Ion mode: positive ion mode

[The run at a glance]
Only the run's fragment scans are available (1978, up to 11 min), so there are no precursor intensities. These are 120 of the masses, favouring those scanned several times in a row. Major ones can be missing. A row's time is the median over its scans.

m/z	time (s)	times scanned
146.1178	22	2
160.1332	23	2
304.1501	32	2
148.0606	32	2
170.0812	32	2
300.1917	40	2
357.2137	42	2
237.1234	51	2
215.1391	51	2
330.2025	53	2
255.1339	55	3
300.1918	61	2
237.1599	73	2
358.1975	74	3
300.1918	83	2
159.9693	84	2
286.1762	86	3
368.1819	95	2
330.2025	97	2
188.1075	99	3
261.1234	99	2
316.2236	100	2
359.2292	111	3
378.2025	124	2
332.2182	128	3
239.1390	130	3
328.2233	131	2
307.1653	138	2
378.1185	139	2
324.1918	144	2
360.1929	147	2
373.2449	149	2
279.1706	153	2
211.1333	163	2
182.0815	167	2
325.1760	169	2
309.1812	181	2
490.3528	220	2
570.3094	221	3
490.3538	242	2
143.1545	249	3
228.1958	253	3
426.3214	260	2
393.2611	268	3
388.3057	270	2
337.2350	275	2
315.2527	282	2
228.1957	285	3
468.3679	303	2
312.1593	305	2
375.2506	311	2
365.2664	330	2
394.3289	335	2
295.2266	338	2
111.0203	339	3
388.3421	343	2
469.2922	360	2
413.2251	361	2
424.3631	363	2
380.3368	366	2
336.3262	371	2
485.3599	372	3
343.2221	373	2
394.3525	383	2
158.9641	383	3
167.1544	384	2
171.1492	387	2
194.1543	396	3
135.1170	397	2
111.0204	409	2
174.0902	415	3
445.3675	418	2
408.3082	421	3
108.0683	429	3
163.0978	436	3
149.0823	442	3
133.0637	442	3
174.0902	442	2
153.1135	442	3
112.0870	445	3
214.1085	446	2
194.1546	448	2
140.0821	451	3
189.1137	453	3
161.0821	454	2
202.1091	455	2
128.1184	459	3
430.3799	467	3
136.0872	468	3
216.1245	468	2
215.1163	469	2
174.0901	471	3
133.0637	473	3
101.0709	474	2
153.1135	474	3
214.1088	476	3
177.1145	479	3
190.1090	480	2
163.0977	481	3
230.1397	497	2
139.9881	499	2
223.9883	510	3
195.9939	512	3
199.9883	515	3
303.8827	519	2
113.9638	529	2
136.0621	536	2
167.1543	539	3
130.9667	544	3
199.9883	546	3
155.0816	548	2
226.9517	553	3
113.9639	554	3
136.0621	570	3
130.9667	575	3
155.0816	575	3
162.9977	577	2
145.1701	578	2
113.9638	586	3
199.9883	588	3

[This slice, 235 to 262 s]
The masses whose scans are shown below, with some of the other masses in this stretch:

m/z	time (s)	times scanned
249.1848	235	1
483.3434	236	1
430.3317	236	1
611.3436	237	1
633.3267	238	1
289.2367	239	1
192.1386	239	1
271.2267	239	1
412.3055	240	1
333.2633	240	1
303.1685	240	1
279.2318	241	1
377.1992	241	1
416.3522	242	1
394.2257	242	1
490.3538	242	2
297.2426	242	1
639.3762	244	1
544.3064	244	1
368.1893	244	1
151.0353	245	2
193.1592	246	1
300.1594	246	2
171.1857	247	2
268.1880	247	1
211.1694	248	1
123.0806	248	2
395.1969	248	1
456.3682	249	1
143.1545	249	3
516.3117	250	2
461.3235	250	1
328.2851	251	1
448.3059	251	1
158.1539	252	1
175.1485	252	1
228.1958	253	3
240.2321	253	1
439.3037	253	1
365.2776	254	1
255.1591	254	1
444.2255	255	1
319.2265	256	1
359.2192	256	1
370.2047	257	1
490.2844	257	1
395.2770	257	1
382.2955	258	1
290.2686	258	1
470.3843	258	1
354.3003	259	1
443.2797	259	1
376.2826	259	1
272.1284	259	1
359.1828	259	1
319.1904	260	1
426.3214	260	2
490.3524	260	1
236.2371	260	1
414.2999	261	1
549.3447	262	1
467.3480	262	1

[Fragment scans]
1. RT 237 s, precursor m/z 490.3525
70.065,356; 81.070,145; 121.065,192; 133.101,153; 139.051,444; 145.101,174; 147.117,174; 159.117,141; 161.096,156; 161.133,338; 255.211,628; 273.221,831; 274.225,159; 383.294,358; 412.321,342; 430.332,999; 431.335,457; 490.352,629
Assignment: Likely formula C29H47NO5 ([M+H]+, ion C29H48NO5+). Estimated probability 0.89. Class: Steroids and steroid derivatives.
Structure candidates for C29H47NO5 [M+H]+, most likely first:
CC(=O)OC1CC(CO)CNC12OC1CC3C4CCC5CC(O)CCC5(C)C4CCC3(C)C1C2C (in silico) 0.15
CC(=O)OC1CCC2(C)C(CCC3C2CCC2(C)C3CC3OC4(NCC(CO)CC4O)C(C)C32)C1 (in silico) 0.03
other 0.82
Peak formulas, by exact mass:
70.065: C4H8N+
81.070: C6H9+
121.065: C8H9O+
133.101: C10H13+
145.101: C11H13+
147.117: C11H15+
159.117: C12H15+
161.096: C11H13O+
161.133: C12H17+
255.211: C19H27+
273.221: C19H29O+
383.294: C26H39O2+
412.321: C27H42NO2+ (loss of C2H6O3)
430.332: C27H44NO3+ (loss of C2H4O2)
490.352: C29H48NO5+ precursor

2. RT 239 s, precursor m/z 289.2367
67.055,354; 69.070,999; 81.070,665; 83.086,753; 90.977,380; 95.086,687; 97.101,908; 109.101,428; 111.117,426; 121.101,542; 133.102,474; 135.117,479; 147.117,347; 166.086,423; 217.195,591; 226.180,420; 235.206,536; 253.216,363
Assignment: Likely formula C16H32O4 ([M+H]+, ion C16H33O4+). Estimated probability 0.99. Class: Fatty Acyls.
Structure candidates for C16H32O4 [M+H]+, most likely first:
10,16-dihydroxyhexadecanoic acid, O=C(O)CCCCCCCCC(O)CCCCCCO 0.13
9,16-dihydroxy-palmitic acid, O=C(O)CCCCCCCC(O)CCCCCCCO 0.05
11,16-dihydroxyhexadecanoic acid, O=C(O)CCCCCCCCCC(O)CCCCCO 0.03
other 0.79
Peak formulas, by exact mass:
67.055: C5H7+
69.070: C5H9+
81.070: C6H9+
83.086: C6H11+
95.086: C7H11+
97.101: C7H13+
109.101: C8H13+
111.117: C8H15+
121.101: C9H13+
133.102: C10H13+
135.117: C10H15+
147.117: C11H15+
217.195: C16H25+
235.206: C16H27O+ (loss of 3 H2O)
253.216: C16H29O2+ (loss of 2 H2O)

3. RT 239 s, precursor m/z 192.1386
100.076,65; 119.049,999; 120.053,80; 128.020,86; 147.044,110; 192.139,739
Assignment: Composition C12H18NO+; not identified further. Estimated probability 1.00. Class: Benzene and substituted derivatives.
Peak formulas, by exact mass:
100.076: C5H10NO+ (loss of C7H8)
119.049: C8H7O+ (loss of C4H11N)
192.139: C12H18NO+ precursor

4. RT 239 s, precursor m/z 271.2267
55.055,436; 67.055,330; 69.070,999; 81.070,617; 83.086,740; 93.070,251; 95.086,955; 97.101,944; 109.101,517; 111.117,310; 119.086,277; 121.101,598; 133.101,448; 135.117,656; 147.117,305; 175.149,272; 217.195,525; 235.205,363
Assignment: Elutes with scan 2, and together they fit one molecule, C16H32O4, as [M+H]+ there and [M+H-H2O]+ here. So this ion is probably C16H31O3+.
Peak formulas, by exact mass:
55.055: C4H7+
67.055: C5H7+
69.070: C5H9+
81.070: C6H9+
83.086: C6H11+
93.070: C7H9+
95.086: C7H11+
97.101: C7H13+
109.101: C8H13+
119.086: C9H11+
121.101: C9H13+
133.101: C10H13+
135.117: C10H15+
147.117: C11H15+
175.149: C13H19+
217.195: C16H25+ (loss of 3 H2O)
235.205: C16H27O+ (loss of 2 H2O)

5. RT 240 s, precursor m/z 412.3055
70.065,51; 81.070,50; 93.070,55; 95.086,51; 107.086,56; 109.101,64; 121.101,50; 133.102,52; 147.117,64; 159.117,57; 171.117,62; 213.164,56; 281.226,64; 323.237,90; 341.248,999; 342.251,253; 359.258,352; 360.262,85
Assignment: Composition C23H42NO5+; not identified further. Estimated probability 1.00.
Peak formulas, by exact mass:
81.070: C6H9+
93.070: C7H9+
95.086: C7H11+
107.086: C8H11+
109.101: C8H13+
121.101: C9H13+
133.102: C10H13+
147.117: C11H15+
159.117: C12H15+
171.117: C13H15+
213.164: C16H21+
281.226: C21H29+
323.237: C23H31O+
341.248: C23H33O2+
359.258: C23H35O3+ (loss of 2 H2O + NH3)

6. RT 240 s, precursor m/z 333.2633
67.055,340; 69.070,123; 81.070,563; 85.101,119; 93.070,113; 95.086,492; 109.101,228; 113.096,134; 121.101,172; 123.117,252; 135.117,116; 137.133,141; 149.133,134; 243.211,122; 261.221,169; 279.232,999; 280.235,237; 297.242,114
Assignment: Likely formula C18H36O5 ([M+H]+, ion C18H37O5+). Estimated probability 0.99.
Structure candidates for C18H36O5 [M+H]+, most likely first:
CCCCCC(O)C(O)CC(O)CCCCCCCCC(=O)O (in silico) 0.05
9,10,13-trihydroxystearic acid, CCCCCC(O)CCC(O)C(O)CCCCCCCC(=O)O 0.04
9,12,13-trihydroxyoctadecanoic acid, CCCCCC(O)C(O)CCC(O)CCCCCCCC(=O)O (in silico) 0.03
other 0.88
Peak formulas, by exact mass:
67.055: C5H7+
69.070: C5H9+
81.070: C6H9+
85.101: C6H13+
93.070: C7H9+
95.086: C7H11+
109.101: C8H13+
113.096: C7H13O+
121.101: C9H13+
123.117: C9H15+
135.117: C10H15+
137.133: C10H17+
149.133: C11H17+
243.211: C18H27+
261.221: C18H29O+
279.232: C18H31O2+ (loss of 3 H2O)
297.242: C18H33O3+ (loss of 2 H2O)

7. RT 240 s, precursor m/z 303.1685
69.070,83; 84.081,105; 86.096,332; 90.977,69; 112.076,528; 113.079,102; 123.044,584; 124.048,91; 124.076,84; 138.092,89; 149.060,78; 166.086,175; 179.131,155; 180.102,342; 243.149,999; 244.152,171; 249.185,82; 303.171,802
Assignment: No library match. No formula scored well. By mass alone: 138.092 C8H12NO+, 124.076 C7H10NO+, 123.044 C7H7O2+, 112.076 C6H10NO+, 86.096 C5H12N+, 84.081 C5H10N+, 69.070 C5H9+. Possible markers: 86.096 (leucine or isoleucine immonium).

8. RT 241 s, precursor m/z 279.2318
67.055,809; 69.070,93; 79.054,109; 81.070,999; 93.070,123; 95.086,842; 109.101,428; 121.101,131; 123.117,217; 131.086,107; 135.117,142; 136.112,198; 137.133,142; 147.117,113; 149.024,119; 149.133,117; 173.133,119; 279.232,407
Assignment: Composition C18H31O2+; not identified further. Estimated probability 1.00. Class: Fatty Acyls.
Peak formulas, by exact mass:
67.055: C5H7+
69.070: C5H9+
79.054: C6H7+
81.070: C6H9+
93.070: C7H9+
95.086: C7H11+
109.101: C8H13+
121.101: C9H13+
123.117: C9H15+
131.086: C10H11+
135.117: C10H15+
137.133: C10H17+
147.117: C11H15+
149.133: C11H17+
279.232: C18H31O2+ precursor

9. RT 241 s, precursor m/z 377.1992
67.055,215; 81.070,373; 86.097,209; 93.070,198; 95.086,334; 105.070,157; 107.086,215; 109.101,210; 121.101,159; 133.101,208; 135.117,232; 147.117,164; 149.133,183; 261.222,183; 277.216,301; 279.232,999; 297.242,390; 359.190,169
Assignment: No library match. No formula scored well. Mass differences fit H2O to 359.190, SO3 to 297.242. By mass alone: 149.133 C11H17+, 147.117 C11H15+, 135.117 C10H15+, 133.101 C10H13+, 121.101 C9H13+, 109.101 C8H13+, 107.086 C8H11+, 105.070 C8H9+, 95.086 C7H11+, 93.070 C7H9+, 86.097 C5H12N+, 81.070 C6H9+, 67.055 C5H7+. Possible markers: 86.097 (leucine or isoleucine immonium).

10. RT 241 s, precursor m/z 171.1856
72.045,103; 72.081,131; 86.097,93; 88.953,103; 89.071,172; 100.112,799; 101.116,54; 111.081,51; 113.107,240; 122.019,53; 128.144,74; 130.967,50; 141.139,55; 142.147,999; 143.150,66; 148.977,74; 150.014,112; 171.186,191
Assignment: Likely formula C10H22N2 ([M+H]+, ion C10H23N2+). Estimated probability 0.82.
Peak formulas, by exact mass:
72.081: C4H10N+ (loss of C6H13N)
86.097: C5H12N+ (loss of C5H11N)
100.112: C6H14N+ (loss of C4H9N)
113.107: C6H13N2+ (loss of C4H10)
128.144: C8H18N+ (loss of C2H5N)
141.139: C8H17N2+ (loss of C2H6)
171.186: C10H23N2+ precursor

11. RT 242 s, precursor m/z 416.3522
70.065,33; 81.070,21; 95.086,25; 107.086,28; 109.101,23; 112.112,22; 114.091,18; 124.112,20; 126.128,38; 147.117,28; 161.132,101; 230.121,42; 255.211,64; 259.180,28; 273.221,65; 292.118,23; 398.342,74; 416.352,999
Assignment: Formula C27H45NO2, ion [M+H]+. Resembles Tomatidine (CC1CCC2(NC1)OC1CC3C4CCC5CC(O)CCC5(C)C4CCC3(C)C1C2C) but not peak for peak; possibly an isomer.
Peak formulas, by exact mass:
70.065: C4H8N+
81.070: C6H9+
95.086: C7H11+
107.086: C8H11+
109.101: C8H13+
114.091: C6H12NO+
124.112: C8H14N+
126.128: C8H16N+
147.117: C11H15+
161.132: C12H17+
255.211: C19H27+
273.221: C19H29O+
398.342: C27H44NO+ (loss of H2O)
416.352: C27H46NO2+ precursor

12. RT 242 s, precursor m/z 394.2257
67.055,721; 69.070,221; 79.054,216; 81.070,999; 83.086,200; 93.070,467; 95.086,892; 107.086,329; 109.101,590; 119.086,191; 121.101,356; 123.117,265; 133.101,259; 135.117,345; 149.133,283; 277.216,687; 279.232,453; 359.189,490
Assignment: Likely formula C18H32O6S ([M+NH4]+, ion C18H36NO6S+). Estimated probability 0.91.
Peak formulas, by exact mass:
67.055: C5H7+
69.070: C5H9+
79.054: C6H7+
81.070: C6H9+
83.086: C6H11+
93.070: C7H9+
95.086: C7H11+
107.086: C8H11+
109.101: C8H13+
119.086: C9H11+
121.101: C9H13+
123.117: C9H15+
133.101: C10H13+
135.117: C10H15+
149.133: C11H17+
359.189: C18H31O5S+ (loss of H2O + NH3)

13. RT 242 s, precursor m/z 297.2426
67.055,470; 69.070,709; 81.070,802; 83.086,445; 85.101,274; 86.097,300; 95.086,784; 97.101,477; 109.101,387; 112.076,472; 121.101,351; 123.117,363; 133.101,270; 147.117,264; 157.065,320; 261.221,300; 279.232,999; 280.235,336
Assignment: Comes out with scan 6, and together they fit one molecule, C18H36O5, as [M+H]+ there and [M+H-2H2O]+ here. From this scan alone: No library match. No formula scored well. Mass differences fit H2O to 279.232, 2 H2O to 261.221. By mass alone: 123.117 C9H15+, 121.101 C9H13+, 109.101 C8H13+, 97.101 C7H13+, 95.086 C7H11+, 86.097 C5H12N+, 85.101 C6H13+, 83.086 C6H11+, 81.070 C6H9+, 69.070 C5H9+, 67.055 C5H7+. Possible markers: 86.097 (leucine or isoleucine immonium).

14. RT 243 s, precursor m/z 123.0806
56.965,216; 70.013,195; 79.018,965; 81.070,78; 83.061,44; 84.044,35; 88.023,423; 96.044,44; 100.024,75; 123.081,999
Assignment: Likely formula C8H10O ([M+H]+, ion C8H11O+). Estimated probability 0.99.
Peak formulas, by exact mass:
79.018: C5H3O+ (loss of C3H8)
81.070: C6H9+ (loss of C2H2O)
123.081: C8H11O+ precursor

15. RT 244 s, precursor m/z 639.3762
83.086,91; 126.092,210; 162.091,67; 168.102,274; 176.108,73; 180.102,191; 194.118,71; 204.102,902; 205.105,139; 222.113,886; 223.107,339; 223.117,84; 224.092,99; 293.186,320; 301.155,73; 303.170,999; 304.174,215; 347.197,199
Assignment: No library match. No formula scored well. By mass alone: 126.092 C7H12NO+, 83.086 C6H11+.

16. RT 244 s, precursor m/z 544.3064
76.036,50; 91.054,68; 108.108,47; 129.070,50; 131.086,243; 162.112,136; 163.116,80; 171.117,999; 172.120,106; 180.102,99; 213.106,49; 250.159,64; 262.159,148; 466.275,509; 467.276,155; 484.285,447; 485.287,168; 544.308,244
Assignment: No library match. No formula scored well. Mass differences fit C2H4O2 to 484.285. By mass alone: 171.117 C13H15+, 131.086 C10H11+, 91.054 C7H7+.

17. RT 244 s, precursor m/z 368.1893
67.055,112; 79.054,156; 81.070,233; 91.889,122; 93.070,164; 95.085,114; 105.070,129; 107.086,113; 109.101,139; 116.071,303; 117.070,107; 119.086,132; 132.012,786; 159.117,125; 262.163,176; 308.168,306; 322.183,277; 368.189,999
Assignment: Likely formula C19H29NO4S ([M+H]+, ion C19H30NO4S+). Estimated probability 0.88.
Peak formulas, by exact mass:
67.055: C5H7+
79.054: C6H7+
81.070: C6H9+
93.070: C7H9+
95.085: C7H11+
105.070: C8H9+
107.086: C8H11+
109.101: C8H13+
116.071: C5H10NO2+
117.070: C9H9+
119.086: C9H11+
132.012: C4H6NO2S+
159.117: C12H15+
262.163: C16H24NS+
308.168: C17H26NO2S+ (loss of C2H4O2)
322.183: C18H28NO2S+ (loss of CH2O2)
368.189: C19H30NO4S+ precursor

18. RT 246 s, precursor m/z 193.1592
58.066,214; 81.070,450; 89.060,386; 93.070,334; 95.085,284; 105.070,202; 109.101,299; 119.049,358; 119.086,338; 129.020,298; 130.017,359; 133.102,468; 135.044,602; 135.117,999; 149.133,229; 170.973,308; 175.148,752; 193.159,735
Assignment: Composition C13H21O+; not identified further. Estimated probability 1.00. Class: Prenol lipids.
Structure candidates, most likely first:
Ionone, CC(=O)C=CC1C(C)=CCCC1(C)C as [M+H]+ 0.14
4-(6,6-dimethyl-2-bicyclo[3.1.1]hept-2-enyl)butan-2-one, CC(=O)CCC1=CCC2CC1C2(C)C as [M+H]+ 0.03
C=C1CCC(O)C(C)(C)C1CCC(C)=O as [M+H-H2O]+ 0.03
other 0.80
Peak formulas, by exact mass:
81.070: C6H9+
93.070: C7H9+
95.085: C7H11+ (loss of C6H10O)
105.070: C8H9+ (loss of C5H12O)
109.101: C8H13+ (loss of C5H8O)
119.086: C9H11+ (loss of C4H10O)
133.102: C10H13+ (loss of C3H8O)
135.117: C10H15+ (loss of C3H6O)
149.133: C11H17+ (loss of C2H4O)
175.148: C13H19+ (loss of H2O)
193.159: C13H21O+ precursor

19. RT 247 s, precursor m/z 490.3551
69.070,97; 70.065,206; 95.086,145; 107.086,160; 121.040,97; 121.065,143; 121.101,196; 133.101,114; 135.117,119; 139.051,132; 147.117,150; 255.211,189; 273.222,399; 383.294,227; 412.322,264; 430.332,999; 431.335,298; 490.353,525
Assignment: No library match. No formula scored well. By mass alone: 147.117 C11H15+, 139.051 C6H7N2O2+, 135.117 C10H15+, 133.101 C10H13+, 121.101 C9H13+, 121.065 C8H9O+, 107.086 C8H11+, 95.086 C7H11+, 70.065 C4H8N+, 69.070 C5H9+. Possible markers: 70.065 (proline immonium).

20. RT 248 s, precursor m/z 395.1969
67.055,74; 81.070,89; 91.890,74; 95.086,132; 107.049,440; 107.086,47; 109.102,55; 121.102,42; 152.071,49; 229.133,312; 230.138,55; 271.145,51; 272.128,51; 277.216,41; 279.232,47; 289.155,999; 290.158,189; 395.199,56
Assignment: Likely formula C23H26N2O4 ([M+H]+, ion C23H27N2O4+). Estimated probability 0.94.
Peak formulas, by exact mass:
67.055: C5H7+
81.070: C6H9+
95.086: C7H11+
107.049: C7H7O+
107.086: C8H11+
109.102: C8H13+
121.102: C9H13+
152.071: C8H10NO2+
229.133: C14H17N2O+
271.145: C16H19N2O2+
272.128: C16H18NO3+
289.155: C16H21N2O3+
395.199: C23H27N2O4+ precursor

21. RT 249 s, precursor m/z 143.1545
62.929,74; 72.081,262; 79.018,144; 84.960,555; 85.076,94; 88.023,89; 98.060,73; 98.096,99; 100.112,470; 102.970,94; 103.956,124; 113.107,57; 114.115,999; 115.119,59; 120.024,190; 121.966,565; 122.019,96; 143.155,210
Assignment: Likely formula C8H18N2 ([M+H]+, ion C8H19N2+). Estimated probability 0.73.
Peak formulas, by exact mass:
72.081: C4H10N+ (loss of C4H9N)
85.076: C4H9N2+ (loss of C4H10)
98.096: C6H12N+ (loss of C2H7N)
100.112: C6H14N+ (loss of C2H5N)
113.107: C6H13N2+ (loss of C2H6)
143.155: C8H19N2+ precursor

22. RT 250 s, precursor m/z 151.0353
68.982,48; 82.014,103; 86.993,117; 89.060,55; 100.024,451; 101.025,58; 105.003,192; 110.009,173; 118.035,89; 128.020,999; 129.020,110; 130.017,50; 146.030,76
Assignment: Probably not a sample metabolite as such: magnesium adduct ion, MgC5H7N2O2+. Estimated probability 0.79.

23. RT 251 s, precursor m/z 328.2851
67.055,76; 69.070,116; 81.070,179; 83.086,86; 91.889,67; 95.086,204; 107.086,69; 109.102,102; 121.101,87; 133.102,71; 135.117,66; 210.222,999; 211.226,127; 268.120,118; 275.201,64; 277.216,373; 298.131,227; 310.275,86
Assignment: Composition C19H38NO3+; not identified further. Estimated probability 0.97.
Peak formulas, by exact mass:
67.055: C5H7+
69.070: C5H9+
81.070: C6H9+
83.086: C6H11+
95.086: C7H11+
107.086: C8H11+
109.102: C8H13+
121.101: C9H13+
133.102: C10H13+
135.117: C10H15+
210.222: C14H28N+
310.275: C19H36NO2+ (loss of H2O)

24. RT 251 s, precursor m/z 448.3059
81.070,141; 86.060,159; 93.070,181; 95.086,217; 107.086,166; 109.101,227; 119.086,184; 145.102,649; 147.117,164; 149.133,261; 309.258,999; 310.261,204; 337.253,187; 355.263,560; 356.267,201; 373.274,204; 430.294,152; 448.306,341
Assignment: Composition C26H42NO5+; not identified further. Estimated probability 1.00. Class: Steroids and steroid derivatives.
Peak formulas, by exact mass:
81.070: C6H9+
86.060: C4H8NO+
93.070: C7H9+
95.086: C7H11+
107.086: C8H11+
109.101: C8H13+
119.086: C9H11+
145.102: C11H13+
147.117: C11H15+
149.133: C11H17+
309.258: C23H33+
337.253: C24H33O+
355.263: C24H35O2+ (loss of C2H7NO3)
373.274: C24H37O3+ (loss of C2H5NO2)
430.294: C26H40NO4+ (loss of H2O)
448.306: C26H42NO5+ precursor

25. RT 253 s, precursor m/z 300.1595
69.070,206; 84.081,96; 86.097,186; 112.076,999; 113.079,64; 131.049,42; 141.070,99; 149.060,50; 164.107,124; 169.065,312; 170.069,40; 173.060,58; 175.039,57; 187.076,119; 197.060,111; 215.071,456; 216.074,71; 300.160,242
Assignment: [M+H]+ of C18H21NO3; best candidate, uncertain: O=C(C=CC=CC=Cc1ccc(O)c(O)c1)N1CCCCC1. Estimated probability 0.56.
Structure candidates for C18H21NO3 [M+H]+, most likely first:
O=C(C=CC=CC=Cc1ccc(O)c(O)c1)N1CCCCC1 0.56
other 0.44
Peak formulas, by exact mass:
69.070: C5H9+
84.081: C5H10N+
86.097: C5H12N+
112.076: C6H10NO+
131.049: C9H7O+
141.070: C11H9+
149.060: C9H9O2+
164.107: C10H14NO+
169.065: C12H9O+
173.060: C11H9O2+
175.039: C10H7O3+
187.076: C12H11O2+
197.060: C13H9O2+
215.071: C13H11O3+ (loss of C5H11N)
300.160: C18H22NO3+ precursor

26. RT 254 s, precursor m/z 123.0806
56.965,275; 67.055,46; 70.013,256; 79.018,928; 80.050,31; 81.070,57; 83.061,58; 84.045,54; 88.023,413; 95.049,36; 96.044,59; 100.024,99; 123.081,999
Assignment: Likely formula C8H10O ([M+H]+, ion C8H11O+).

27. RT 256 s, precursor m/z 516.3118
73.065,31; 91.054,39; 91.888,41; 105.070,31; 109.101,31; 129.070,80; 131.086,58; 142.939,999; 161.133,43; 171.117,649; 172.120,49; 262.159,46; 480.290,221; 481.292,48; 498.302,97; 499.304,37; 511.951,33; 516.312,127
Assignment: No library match. No formula scored well. By mass alone: 171.117 C13H15+, 131.086 C10H11+, 129.070 C10H9+.

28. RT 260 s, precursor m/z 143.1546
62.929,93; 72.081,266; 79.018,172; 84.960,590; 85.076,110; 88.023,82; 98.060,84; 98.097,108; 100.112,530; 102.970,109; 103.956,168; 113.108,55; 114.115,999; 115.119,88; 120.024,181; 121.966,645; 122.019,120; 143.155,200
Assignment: Likely formula C8H18N2 ([M+H]+, ion C8H19N2+). Estimated probability 0.73.
Peak formulas, by exact mass:
72.081: C4H10N+ (loss of C4H9N)
85.076: C4H9N2+ (loss of C4H10)
98.097: C6H12N+ (loss of C2H7N)
100.112: C6H14N+ (loss of C2H5N)
113.108: C6H13N2+ (loss of C2H6)
143.155: C8H19N2+ precursor

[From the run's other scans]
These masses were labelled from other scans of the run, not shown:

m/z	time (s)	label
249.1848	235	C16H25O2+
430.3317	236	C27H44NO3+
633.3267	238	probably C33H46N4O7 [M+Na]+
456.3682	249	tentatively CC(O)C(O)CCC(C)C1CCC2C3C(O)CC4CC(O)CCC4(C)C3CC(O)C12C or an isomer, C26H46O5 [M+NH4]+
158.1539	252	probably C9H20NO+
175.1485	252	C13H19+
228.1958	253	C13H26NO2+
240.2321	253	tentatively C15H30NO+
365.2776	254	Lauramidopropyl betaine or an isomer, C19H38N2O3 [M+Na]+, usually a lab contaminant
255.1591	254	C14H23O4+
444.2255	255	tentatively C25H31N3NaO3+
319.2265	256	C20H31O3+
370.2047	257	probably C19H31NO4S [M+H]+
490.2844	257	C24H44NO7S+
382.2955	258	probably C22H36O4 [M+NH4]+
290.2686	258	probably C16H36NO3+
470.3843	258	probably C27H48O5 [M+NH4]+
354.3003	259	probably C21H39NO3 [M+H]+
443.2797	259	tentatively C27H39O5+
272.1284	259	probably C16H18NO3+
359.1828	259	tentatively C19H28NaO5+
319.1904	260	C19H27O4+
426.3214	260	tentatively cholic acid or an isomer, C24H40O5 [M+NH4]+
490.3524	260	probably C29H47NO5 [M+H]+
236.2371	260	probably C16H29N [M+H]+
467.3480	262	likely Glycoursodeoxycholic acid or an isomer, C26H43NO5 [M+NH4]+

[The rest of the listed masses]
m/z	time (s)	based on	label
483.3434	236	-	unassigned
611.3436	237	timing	probably [M+H]+ of the molecule that gives 633.3267 (C33H46N4O7)
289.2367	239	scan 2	probably C16H32O4 [M+H]+
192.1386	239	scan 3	C12H18NO+
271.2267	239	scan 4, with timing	probably [M+H-H2O]+ of the molecule that gives 289.2367 (C16H32O4)
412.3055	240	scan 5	C23H42NO5+
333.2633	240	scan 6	probably C18H36O5 [M+H]+
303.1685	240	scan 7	unassigned
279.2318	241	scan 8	C18H31O2+
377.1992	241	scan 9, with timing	probably [M+H]+ of the molecule that gives 394.2257 (C18H32O6S)
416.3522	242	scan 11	tentatively Tomatidine or an isomer, C27H45NO2 [M+H]+
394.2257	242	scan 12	probably C18H32O6S [M+NH4]+
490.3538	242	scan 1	probably C29H47NO5 [M+H]+
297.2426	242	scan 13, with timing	probably [M+H-2H2O]+ of the molecule that gives 333.2633 (C18H36O5)
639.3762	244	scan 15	unassigned
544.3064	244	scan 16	unassigned
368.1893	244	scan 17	probably C19H29NO4S [M+H]+
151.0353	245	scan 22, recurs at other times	probably a magnesium adduct ion (perhaps background, or a peak's tail)
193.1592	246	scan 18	C13H21O+
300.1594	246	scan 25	tentatively O=C(C=CC=CC=Cc1ccc(O)c(O)c1)N1CCCCC1, C18H21NO3 [M+H]+
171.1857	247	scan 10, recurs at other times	probably C10H22N2 [M+H]+ (perhaps background, or a peak's tail)
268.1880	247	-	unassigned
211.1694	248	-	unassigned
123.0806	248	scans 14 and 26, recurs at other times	probably C8H10O [M+H]+ (perhaps background, or a peak's tail)
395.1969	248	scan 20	probably C23H26N2O4 [M+H]+
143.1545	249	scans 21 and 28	probably C8H18N2 [M+H]+
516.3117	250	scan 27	unassigned
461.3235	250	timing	probably [M+Na]+ of the molecule that gives 456.3682 (C26H46O5)
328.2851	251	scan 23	C19H38NO3+
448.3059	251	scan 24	C26H42NO5+
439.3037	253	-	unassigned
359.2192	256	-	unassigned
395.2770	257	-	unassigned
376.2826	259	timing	probably [M+Na]+ of the molecule that gives 354.3003 (C21H39NO3)
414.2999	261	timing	probably [M+H-2H2O]+ of the molecule that gives 467.3480 (likely Glycoursodeoxycholic acid or an isomer)
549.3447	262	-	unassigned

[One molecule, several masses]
- At 238 s, 2 masses probably come from one molecule, C33H46N4O7: 633.3267 [M+Na]+ and 611.3436 [M+H]+.
- At 239 s, 2 masses probably come from one molecule, C16H32O4: 289.2367 [M+H]+ and 271.2267 [M+H-H2O]+.
- At 240 s, 2 masses probably come from one molecule, C18H36O5: 333.2633 [M+H]+ and 297.2426 [M+H-2H2O]+.
- At 242 s, 2 masses probably come from one molecule, C18H32O6S: 394.2257 [M+NH4]+ and 377.1992 [M+H]+.
- At 249 s, 2 masses probably come from one molecule, tentatively CC(O)C(O)CCC(C)C1CCC2C3C(O)CC4CC(O)CCC4(C)C3CC(O)C12C or an isomer (C26H46O5): 456.3682 [M+NH4]+ and 461.3235 [M+Na]+.
- At 259 s, 2 masses probably come from one molecule, C21H39NO3: 354.3003 [M+H]+ and 376.2826 [M+Na]+.
- At 262 s, 2 masses probably come from one molecule, likely Glycoursodeoxycholic acid or an isomer (C26H43NO5): 467.3480 [M+NH4]+ and 414.2999 [M+H-2H2O]+.